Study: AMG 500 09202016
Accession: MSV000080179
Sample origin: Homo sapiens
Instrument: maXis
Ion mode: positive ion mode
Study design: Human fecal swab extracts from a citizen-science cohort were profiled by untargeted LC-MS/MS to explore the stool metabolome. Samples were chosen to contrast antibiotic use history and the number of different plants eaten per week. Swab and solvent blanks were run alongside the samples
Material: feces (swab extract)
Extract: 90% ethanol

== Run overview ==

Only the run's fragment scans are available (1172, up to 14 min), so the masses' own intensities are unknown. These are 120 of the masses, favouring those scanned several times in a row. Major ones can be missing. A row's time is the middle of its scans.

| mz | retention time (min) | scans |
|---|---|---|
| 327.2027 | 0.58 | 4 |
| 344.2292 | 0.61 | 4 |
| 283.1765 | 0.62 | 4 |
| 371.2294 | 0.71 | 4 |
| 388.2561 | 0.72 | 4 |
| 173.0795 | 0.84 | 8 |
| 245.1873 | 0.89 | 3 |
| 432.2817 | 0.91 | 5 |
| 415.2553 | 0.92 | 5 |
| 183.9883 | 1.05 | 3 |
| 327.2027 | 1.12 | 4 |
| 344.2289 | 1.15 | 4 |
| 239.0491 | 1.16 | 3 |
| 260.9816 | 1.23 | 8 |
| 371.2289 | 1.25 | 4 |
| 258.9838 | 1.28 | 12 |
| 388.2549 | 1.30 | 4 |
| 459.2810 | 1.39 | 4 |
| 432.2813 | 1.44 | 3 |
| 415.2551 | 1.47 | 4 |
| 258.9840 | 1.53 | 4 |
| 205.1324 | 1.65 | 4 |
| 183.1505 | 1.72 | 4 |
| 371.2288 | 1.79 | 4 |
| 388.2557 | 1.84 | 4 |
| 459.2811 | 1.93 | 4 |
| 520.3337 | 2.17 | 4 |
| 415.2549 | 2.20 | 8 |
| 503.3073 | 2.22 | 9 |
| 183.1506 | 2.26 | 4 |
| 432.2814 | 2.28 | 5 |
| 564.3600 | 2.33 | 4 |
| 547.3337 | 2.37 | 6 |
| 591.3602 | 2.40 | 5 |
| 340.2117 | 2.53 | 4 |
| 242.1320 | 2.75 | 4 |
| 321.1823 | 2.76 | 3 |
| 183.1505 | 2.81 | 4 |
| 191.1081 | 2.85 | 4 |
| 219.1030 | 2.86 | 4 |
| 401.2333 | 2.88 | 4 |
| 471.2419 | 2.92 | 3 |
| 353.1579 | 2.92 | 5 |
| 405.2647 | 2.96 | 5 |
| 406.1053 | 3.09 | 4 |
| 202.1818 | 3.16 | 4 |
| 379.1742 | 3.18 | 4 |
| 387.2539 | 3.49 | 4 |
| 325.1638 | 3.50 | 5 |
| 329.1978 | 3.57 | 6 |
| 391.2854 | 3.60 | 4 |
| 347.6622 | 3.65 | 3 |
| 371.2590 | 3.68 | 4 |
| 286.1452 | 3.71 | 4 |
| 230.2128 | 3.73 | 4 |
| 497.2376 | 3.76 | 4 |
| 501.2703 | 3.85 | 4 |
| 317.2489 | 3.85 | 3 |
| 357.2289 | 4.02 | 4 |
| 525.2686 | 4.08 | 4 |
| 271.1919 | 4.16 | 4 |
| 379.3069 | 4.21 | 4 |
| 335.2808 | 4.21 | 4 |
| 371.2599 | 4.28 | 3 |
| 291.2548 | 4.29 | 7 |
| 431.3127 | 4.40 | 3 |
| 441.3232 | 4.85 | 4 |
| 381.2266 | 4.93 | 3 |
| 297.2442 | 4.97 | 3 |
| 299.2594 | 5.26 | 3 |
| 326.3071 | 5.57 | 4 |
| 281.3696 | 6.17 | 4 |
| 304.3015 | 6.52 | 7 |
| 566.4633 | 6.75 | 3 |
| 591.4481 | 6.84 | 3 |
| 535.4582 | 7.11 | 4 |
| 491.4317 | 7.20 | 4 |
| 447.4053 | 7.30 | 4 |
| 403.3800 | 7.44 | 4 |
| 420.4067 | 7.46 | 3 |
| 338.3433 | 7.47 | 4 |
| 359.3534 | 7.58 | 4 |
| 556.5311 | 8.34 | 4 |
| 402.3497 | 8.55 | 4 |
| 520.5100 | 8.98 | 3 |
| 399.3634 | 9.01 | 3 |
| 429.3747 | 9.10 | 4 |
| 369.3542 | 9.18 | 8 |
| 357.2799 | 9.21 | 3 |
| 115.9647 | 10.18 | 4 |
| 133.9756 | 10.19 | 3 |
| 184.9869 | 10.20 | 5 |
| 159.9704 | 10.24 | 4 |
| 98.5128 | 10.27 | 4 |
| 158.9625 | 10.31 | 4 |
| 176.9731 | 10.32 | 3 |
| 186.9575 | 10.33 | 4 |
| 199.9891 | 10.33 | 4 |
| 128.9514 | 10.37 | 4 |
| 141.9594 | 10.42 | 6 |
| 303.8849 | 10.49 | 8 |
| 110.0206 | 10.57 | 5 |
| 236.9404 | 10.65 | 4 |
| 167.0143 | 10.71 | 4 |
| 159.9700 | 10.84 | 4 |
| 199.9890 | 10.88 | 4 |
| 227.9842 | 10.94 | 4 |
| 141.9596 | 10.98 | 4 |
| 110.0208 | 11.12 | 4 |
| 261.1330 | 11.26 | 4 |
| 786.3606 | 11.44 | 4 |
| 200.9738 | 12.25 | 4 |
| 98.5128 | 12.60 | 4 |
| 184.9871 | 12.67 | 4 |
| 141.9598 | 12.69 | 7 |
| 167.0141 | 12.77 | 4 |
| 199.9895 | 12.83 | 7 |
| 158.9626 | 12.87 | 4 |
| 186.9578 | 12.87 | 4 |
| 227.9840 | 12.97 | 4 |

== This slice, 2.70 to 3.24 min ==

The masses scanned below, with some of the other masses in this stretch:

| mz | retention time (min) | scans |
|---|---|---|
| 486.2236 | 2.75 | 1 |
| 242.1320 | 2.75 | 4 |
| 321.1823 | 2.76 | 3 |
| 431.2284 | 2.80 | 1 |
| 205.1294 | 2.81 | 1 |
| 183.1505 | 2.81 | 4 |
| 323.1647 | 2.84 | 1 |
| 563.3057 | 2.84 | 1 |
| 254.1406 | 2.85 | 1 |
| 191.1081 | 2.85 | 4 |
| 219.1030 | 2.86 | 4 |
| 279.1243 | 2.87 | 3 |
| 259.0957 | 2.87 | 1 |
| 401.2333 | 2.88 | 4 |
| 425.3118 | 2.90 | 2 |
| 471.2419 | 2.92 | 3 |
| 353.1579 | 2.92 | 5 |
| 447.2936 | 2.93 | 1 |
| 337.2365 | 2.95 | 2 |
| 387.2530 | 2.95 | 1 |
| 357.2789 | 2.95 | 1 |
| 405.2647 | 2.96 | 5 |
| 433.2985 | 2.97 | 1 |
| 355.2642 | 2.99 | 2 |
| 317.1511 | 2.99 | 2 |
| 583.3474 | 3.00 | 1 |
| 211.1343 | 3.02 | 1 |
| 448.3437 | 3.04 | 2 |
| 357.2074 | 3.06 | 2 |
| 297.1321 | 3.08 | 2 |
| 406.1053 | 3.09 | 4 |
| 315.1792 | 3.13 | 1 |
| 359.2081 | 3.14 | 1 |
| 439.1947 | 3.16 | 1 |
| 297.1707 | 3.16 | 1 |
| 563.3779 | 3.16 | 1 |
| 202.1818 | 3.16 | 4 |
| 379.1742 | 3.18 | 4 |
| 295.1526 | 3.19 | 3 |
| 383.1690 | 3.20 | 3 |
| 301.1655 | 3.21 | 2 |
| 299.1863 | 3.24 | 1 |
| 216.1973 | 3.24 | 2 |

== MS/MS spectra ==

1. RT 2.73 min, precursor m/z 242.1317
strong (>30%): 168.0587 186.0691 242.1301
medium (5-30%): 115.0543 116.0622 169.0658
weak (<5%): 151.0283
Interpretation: [M+H]+ of C13H20ClNO: threo-Dihydrobupropion, CC(NC(C)(C)C)C(O)c1cccc(Cl)c1. Class: Benzene and substituted derivatives.
Annotated peaks: 115.0543 = C9H7+; 168.0587 = C9H11ClN+ (loss of C4H10O); 186.0691 = C9H13ClNO+ (*NC(C)C(O)c1cccc(Cl)c1); 242.1301 = C13H21ClNO+ (precursor)
Structure candidates for C13H20ClNO [M+H]+, most likely first: threo-Dihydrobupropion, CC(NC(C)(C)C)C(O)c1cccc(Cl)c1: 92%; other: 8%

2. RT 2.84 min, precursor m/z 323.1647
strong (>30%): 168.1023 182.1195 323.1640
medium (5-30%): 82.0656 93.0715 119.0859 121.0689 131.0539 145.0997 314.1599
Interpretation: Best ion formula, uncertain: C19H24NaO3+. This ion alone may not settle the call. Much of the strong signal is not assigned to this ion.

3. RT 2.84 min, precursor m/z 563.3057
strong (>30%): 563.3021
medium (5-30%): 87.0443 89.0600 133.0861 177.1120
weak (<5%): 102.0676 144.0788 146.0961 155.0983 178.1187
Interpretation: Ion C25H48NaO12+, likely [M+Na]+ of C25H48O12; structure open. This ion alone may not settle the call.
Annotated peaks: 87.0443 = C4H7O2+; 89.0600 = C4H9O2+; 133.0861 = C6H13O3+; 177.1120 = C8H17O4+; 563.3021 = C25H48NaO12+ (precursor)

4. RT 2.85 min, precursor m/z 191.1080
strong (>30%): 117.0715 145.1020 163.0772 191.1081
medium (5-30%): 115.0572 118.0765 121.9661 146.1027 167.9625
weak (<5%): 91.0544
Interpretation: Ion formula C12H15O2+; adduct and structure open. May be an in-source fragment.
Annotated peaks: 91.0544 = C7H7+; 117.0715 = C9H9+ (loss of C3H6O2); 145.1020 = C11H13+ (loss of CH2O2); 163.0772 = C10H11O2+ (loss of C2H4); 191.1081 = C12H15O2+ (precursor)

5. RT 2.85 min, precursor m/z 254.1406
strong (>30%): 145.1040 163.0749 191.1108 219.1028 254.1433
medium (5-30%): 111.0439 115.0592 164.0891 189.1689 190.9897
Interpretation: Best ion formula, uncertain: C13H20NO4+. This scan alone may not settle the call. Much of the strong signal is not assigned to this ion.

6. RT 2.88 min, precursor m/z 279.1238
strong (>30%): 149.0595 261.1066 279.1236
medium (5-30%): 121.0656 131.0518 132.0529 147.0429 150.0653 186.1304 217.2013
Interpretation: Best ion formula, uncertain: C15H19O5+.

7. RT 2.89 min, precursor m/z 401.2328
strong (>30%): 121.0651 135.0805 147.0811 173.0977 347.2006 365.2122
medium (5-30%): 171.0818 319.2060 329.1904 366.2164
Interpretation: Ion formula C24H33O5+; adduct and structure open. Class: Steroids and steroid derivatives.
Annotated peaks: 121.0651 = C8H9O+; 135.0805 = C9H11O+; 147.0811 = C10H11O+; 171.0818 = C12H11O+; 173.0977 = C12H13O+; 319.2060 = C23H27O+; 329.1904 = C24H25O+; 347.2006 = C24H27O2+ (loss of 3 H2O); 365.2122 = C24H29O3+ (loss of 2 H2O)

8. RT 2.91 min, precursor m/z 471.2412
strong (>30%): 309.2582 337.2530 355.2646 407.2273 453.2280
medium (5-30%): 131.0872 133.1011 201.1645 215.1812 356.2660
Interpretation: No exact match. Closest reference: 12-Ketolithocholic acid, CC(CCC(=O)O)C1CCC2C3CCC4CC(O)CCC4(C)C3CC(=O)C12C ([M+H]+ 391.2843), shifted by +79.9568 (+O3S). (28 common, 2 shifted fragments) So [M+H]+ of C24H38O7S. The formula is firmer than the structure.
Annotated peaks: 131.0872 = C10H11+; 133.1011 = C10H13+; 201.1645 = C15H21+; 215.1812 = C16H23+; 309.2582 = C23H33+; 407.2273 = C23H35O4S+ (loss of CH2O2 + H2O)

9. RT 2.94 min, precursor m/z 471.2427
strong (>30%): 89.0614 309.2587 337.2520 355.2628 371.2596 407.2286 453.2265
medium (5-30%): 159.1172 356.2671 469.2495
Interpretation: Best ion formula, uncertain: C24H39O7S+.

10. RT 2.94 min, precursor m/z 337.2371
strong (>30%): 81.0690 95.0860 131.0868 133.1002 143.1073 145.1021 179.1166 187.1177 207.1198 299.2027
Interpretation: Low-mass fragments fit 145.1021 C11H13+, 131.0868 C10H11+, 95.0860 C7H11+. Formula: undetermined. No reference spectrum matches.

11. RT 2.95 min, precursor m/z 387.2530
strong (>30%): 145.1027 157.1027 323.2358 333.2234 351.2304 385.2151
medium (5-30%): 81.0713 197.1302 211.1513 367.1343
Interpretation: Ion formula C24H35O4+; adduct and structure open.

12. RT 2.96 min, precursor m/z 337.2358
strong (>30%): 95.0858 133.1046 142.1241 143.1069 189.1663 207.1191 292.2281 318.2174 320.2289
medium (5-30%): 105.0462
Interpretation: Best ion formula, uncertain: C20H33O4+. This scan alone may not settle the call. Much of the strong signal is not assigned to this ion.

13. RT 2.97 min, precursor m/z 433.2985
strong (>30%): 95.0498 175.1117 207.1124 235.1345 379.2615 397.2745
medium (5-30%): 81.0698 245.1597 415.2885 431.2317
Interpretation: Best ion formula, uncertain: C26H41O5+.
Annotated peaks: 81.0698 = C6H9+; 95.0498 = C6H7O+; 175.1117 = C12H15O+; 235.1345 = C14H19O3+; 397.2745 = C26H37O3+ (loss of 2 H2O); 415.2885 = C26H39O4+ (loss of H2O)

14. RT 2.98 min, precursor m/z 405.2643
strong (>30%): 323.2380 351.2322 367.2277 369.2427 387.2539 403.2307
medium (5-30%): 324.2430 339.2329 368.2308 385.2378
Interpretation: Ion C24H37O5+, likely [M+H]+ of C24H36O5; structure open.
Annotated peaks: 323.2380 = C23H31O+; 339.2329 = C23H31O2+; 351.2322 = C24H31O2+ (loss of 3 H2O); 369.2427 = C24H33O3+ (loss of 2 H2O); 387.2539 = C24H35O4+ (loss of H2O)
Structure candidates for C24H36O5 [M+H]+, most likely first: 7beta-hydroxy-3,12-dioxo-5beta-cholan-24-oate, CC(CCC(=O)O)C1CCC2C3C(O)CC4CC(=O)CCC4(C)C3CC(=O)C12C: 16%; other: 84%

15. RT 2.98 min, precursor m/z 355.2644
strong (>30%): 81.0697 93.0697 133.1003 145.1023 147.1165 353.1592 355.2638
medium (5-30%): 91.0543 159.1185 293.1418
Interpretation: Best ion formula, uncertain: C24H35O2+.
Annotated peaks: 81.0697 = C6H9+; 91.0543 = C7H7+; 93.0697 = C7H9+; 145.1023 = C11H13+; 147.1165 = C11H15+; 159.1185 = C12H15+; 355.2638 = C24H35O2+ (precursor)

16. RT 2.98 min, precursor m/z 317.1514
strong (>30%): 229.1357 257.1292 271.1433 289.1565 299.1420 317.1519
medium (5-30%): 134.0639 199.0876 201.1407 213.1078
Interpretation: Ion C17H21N2O4+, likely [M+H]+ of C17H20N2O4; structure open.
Annotated peaks: 199.0876 = C12H11N2O+; 201.1407 = C13H17N2+; 229.1357 = C14H17N2O+ (loss of C3H4O3); 257.1292 = C15H17N2O2+ (loss of C2H4O2); 271.1433 = C16H19N2O2+ (loss of CH2O2); 289.1565 = C16H21N2O3+ (loss of CO); 299.1420 = C17H19N2O3+ (loss of H2O); 317.1519 = C17H21N2O4+ (precursor)

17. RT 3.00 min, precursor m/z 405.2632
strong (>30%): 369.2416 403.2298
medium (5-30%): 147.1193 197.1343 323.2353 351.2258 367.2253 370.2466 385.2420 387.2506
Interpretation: Ion formula C24H37O5+; adduct and structure open.

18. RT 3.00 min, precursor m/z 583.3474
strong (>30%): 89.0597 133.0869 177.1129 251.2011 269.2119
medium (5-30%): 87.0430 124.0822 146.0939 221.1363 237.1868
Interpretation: Low-mass fragments fit 89.0597 C4H9O2+. Formula: undetermined. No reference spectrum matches.

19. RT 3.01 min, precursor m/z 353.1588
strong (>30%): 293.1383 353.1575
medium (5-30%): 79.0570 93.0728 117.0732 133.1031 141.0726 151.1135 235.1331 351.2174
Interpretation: Best ion formula, uncertain: C16H26NaO7+.
Annotated peaks: 151.1135 = C10H15O+; 293.1383 = C14H22NaO5+ (loss of C2H4O2); 353.1575 = C16H26NaO7+ (precursor)

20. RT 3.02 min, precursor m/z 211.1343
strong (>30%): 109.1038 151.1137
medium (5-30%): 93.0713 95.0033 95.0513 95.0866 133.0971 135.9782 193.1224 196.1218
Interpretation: Ion formula C12H19O3+; adduct and structure open. Much of the strong signal is not assigned to this ion.

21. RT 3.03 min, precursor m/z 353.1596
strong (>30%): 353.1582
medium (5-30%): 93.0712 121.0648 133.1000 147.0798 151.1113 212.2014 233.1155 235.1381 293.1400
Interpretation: Best ion formula, uncertain: C18H25O7+. This scan alone may not settle the call.

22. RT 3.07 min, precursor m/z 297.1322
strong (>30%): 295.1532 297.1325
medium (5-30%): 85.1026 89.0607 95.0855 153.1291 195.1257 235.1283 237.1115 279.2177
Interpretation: Ion formula C13H22NaO6+; adduct and structure open. This scan alone may not settle the call.

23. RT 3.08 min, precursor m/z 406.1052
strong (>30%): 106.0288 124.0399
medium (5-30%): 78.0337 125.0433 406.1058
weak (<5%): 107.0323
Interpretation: Low-mass fragments fit 78.0337 C5H4N+. Formula candidates: C21H16N3O6+, score 0.19. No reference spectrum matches.

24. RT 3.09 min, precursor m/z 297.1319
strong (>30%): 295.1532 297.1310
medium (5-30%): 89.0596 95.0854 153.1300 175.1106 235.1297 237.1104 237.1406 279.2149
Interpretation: Ion C13H22NaO6+, likely [M+Na]+ of C13H22O6; structure open.

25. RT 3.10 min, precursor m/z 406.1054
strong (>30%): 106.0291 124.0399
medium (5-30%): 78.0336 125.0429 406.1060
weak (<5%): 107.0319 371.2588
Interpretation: Formula candidates: C21H16N3O6+, score 0.10. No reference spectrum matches.

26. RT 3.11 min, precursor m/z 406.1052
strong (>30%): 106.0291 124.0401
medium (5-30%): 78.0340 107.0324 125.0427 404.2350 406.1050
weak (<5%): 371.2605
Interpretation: Low-mass fragments fit 78.0340 C5H4N+. Formula candidates: C21H16N3O6+, score 0.14. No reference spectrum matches.

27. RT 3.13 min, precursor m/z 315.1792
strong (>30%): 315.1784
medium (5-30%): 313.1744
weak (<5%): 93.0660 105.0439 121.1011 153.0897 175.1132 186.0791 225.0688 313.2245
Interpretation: Formula: undetermined. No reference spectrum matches.

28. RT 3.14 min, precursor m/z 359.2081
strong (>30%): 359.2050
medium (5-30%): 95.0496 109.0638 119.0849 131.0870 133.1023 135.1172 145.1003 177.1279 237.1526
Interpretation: Best ion formula, uncertain: C18H31O7+. This ion alone may not settle the call.

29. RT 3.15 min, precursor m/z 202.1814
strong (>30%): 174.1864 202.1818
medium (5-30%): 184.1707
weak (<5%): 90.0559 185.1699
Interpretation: Ion C11H24NO2+, likely [M+H]+ of C11H23NO2; structure open. This scan alone may not settle the call.
Annotated peaks: 90.0559 = C3H8NO2+; 174.1864 = C10H24NO+ (loss of CO); 184.1707 = C11H22NO+ (loss of H2O); 202.1818 = C11H24NO2+ (precursor)

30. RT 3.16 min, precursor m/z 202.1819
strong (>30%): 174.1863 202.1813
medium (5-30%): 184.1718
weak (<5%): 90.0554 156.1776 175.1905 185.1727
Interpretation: Ion C11H24NO2+, likely [M+H]+ of C11H23NO2; structure open. This scan alone may not settle the call.
Annotated peaks: 90.0554 = C3H8NO2+; 174.1863 = C10H24NO+ (loss of CO); 184.1718 = C11H22NO+ (loss of H2O); 202.1813 = C11H24NO2+ (precursor)

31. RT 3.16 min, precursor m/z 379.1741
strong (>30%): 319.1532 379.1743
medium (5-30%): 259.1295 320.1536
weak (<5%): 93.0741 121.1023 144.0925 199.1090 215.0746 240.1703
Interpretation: Best ion formula, uncertain: C18H28NaO7+.
Annotated peaks: 121.1023 = C9H13+; 199.1090 = C12H16NaO+; 319.1532 = C16H24NaO5+ (loss of C2H4O2); 379.1743 = C18H28NaO7+ (precursor)

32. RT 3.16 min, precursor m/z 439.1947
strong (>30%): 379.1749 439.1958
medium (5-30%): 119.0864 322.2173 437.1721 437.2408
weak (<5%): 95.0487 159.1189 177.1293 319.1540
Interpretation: Best ion formula, uncertain: C20H32NaO9+.
Annotated peaks: 95.0487 = C6H7O+; 119.0864 = C9H11+; 177.1293 = C12H17O+; 379.1749 = C18H28NaO7+ (loss of C2H4O2); 439.1958 = C20H32NaO9+ (precursor)

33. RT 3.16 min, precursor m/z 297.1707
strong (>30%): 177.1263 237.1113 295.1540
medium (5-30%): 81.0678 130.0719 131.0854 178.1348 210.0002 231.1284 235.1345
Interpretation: Best ion formula, uncertain: C16H25O5+.

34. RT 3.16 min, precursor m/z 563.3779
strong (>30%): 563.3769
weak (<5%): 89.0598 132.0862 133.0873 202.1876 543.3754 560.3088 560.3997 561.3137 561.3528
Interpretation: Mass differences fit HF to 543.3754. Low-mass fragments fit 89.0598 C4H9O2+. Formula: undetermined. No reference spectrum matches.

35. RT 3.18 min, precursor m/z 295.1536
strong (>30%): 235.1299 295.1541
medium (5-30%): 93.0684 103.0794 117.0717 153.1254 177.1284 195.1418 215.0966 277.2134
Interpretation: Best ion formula, uncertain: C14H24NaO5+. This scan alone may not settle the call.

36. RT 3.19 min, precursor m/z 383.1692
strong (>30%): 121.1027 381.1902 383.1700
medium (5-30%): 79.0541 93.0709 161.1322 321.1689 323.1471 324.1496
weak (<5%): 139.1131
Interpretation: Ion C17H28NaO8+, likely [M+Na]+ of C17H28O8; structure open.
Annotated peaks: 79.0541 = C6H7+; 93.0709 = C7H9+; 121.1027 = C9H13+; 139.1131 = C9H15O+; 161.1322 = C12H17+; 321.1689 = C16H26NaO5+ (loss of CH2O3); 323.1471 = C15H24NaO6+ (loss of C2H4O2); 383.1700 = C17H28NaO8+ (precursor)
Structure candidates for C17H28O8 [M+Na]+, most likely first: 4,6,8-triacetyloxynonan-2-yl acetate, CC(=O)OC(C)CC(CC(CC(C)OC(C)=O)OC(C)=O)OC(C)=O: 25%; [5-acetyloxy-3,3-bis(2-acetyloxyethyl)pentyl] acetate, CC(=O)OCCC(CCOC(C)=O)(CCOC(C)=O)CCOC(C)=O: 23%; [(2R,3R,4R,5S)-3,4,5-triacetyloxynonan-2-yl] acetate, CCCCC(OC(C)=O)C(OC(C)=O)C(OC(C)=O)C(C)OC(C)=O: 8%; other: 44%

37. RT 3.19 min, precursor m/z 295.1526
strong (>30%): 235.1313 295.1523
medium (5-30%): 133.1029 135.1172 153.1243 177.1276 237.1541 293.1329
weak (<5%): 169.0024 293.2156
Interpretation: Best ion formula, uncertain: C14H24NaO5+.

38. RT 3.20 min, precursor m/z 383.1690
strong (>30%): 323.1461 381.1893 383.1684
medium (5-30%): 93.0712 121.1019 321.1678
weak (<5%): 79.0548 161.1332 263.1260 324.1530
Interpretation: Ion C17H28NaO8+, likely [M+Na]+ of C17H28O8; structure open. Class: Carboxylic acids and derivatives.
Annotated peaks: 79.0548 = C6H7+; 93.0712 = C7H9+; 121.1019 = C9H13+; 161.1332 = C12H17+; 263.1260 = C13H20NaO4+; 321.1678 = C16H26NaO5+ (loss of CH2O3); 323.1461 = C15H24NaO6+ (loss of C2H4O2); 383.1684 = C17H28NaO8+ (precursor)
Structure candidates for C17H28O8 [M+Na]+, most likely first: 4,6,8-triacetyloxynonan-2-yl acetate, CC(=O)OC(C)CC(CC(CC(C)OC(C)=O)OC(C)=O)OC(C)=O: 25%; [5-acetyloxy-3,3-bis(2-acetyloxyethyl)pentyl] acetate, CC(=O)OCCC(CCOC(C)=O)(CCOC(C)=O)CCOC(C)=O: 23%; [(2R,3R,4R,5S)-3,4,5-triacetyloxynonan-2-yl] acetate, CCCCC(OC(C)=O)C(OC(C)=O)C(OC(C)=O)C(C)OC(C)=O: 8%; other: 44%

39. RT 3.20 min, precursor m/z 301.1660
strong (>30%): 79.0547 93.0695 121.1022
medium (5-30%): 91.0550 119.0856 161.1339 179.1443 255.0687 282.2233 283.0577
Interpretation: Ion C15H25O6+, likely [M+H]+ of C15H24O6; structure open.
Annotated peaks: 79.0547 = C6H7+; 91.0550 = C7H7+; 93.0695 = C7H9+; 119.0856 = C9H11+; 121.1022 = C9H13+; 161.1339 = C12H17+; 179.1443 = C12H19O+

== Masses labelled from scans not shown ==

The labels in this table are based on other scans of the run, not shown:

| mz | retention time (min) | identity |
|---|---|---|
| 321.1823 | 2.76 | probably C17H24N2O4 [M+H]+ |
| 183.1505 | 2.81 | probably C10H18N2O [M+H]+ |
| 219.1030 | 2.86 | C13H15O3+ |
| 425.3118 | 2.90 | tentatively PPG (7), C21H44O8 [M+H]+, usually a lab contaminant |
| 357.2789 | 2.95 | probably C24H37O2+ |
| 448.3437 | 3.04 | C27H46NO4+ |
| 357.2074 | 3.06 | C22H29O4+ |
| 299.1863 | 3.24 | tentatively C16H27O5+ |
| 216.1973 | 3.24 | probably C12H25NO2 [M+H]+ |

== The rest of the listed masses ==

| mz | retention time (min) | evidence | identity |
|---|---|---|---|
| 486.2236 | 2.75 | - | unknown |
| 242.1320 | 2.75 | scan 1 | threo-Dihydrobupropion, C13H20ClNO [M+H]+ |
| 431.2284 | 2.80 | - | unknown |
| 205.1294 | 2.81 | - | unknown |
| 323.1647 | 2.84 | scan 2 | tentatively C19H24NaO3+ (the spectrum may be mixed) |
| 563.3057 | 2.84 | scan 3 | probably C25H48O12 [M+Na]+ |
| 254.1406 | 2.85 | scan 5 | tentatively C13H20NO4+ (the spectrum may be mixed) |
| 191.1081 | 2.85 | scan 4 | C12H15O2+ |
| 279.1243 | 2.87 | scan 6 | tentatively C15H19O5+ |
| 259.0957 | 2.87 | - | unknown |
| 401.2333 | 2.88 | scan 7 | C24H33O5+ |
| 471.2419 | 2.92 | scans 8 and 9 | probably C24H38O7S [M+H]+ |
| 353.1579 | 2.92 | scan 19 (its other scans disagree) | tentatively C16H26NaO7+ |
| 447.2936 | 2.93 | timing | probably [M+Na]+ of the molecule that gives 425.3118 (tentatively PPG (7)), usually a lab contaminant |
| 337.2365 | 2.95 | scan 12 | tentatively C20H33O4+ (the spectrum may be mixed) |
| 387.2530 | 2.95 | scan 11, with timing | probably [M+H-H2O]+ of the molecule that gives 405.2647 (C24H36O5) |
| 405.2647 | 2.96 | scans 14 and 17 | probably C24H36O5 [M+H]+ |
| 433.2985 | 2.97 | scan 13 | tentatively C26H41O5+ |
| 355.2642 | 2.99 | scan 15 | tentatively C24H35O2+ |
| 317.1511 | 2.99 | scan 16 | probably C17H20N2O4 [M+H]+ |
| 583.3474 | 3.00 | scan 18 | unknown |
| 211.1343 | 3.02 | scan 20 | probably C12H19O3+ (the spectrum may be mixed) |
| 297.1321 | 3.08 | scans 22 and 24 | probably C13H22O6 [M+Na]+ |
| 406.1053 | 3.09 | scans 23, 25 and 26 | unknown |
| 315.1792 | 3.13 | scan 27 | unknown |
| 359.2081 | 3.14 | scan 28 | tentatively C18H31O7+ |
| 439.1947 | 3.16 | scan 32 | tentatively C20H32NaO9+ |
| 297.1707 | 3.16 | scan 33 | tentatively C16H25O5+ |
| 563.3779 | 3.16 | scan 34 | unknown |
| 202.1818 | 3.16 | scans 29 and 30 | probably C11H23NO2 [M+H]+ |
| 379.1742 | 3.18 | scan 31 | tentatively C18H28NaO7+ |
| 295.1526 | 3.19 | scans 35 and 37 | tentatively C14H24NaO5+ |
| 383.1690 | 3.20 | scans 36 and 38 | probably C17H28O8 [M+Na]+ |
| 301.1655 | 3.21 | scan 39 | probably C15H24O6 [M+H]+ |

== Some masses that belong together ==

- At 2.90 min, 2 masses probably come from one molecule, tentatively PPG (7) (C21H44O8), usually a lab contaminant: 425.3118 [M+H]+ and 447.2936 [M+Na]+.
- At 2.96 min, 2 masses probably come from one molecule, C24H36O5: 405.2647 [M+H]+ and 387.2530 [M+H-H2O]+.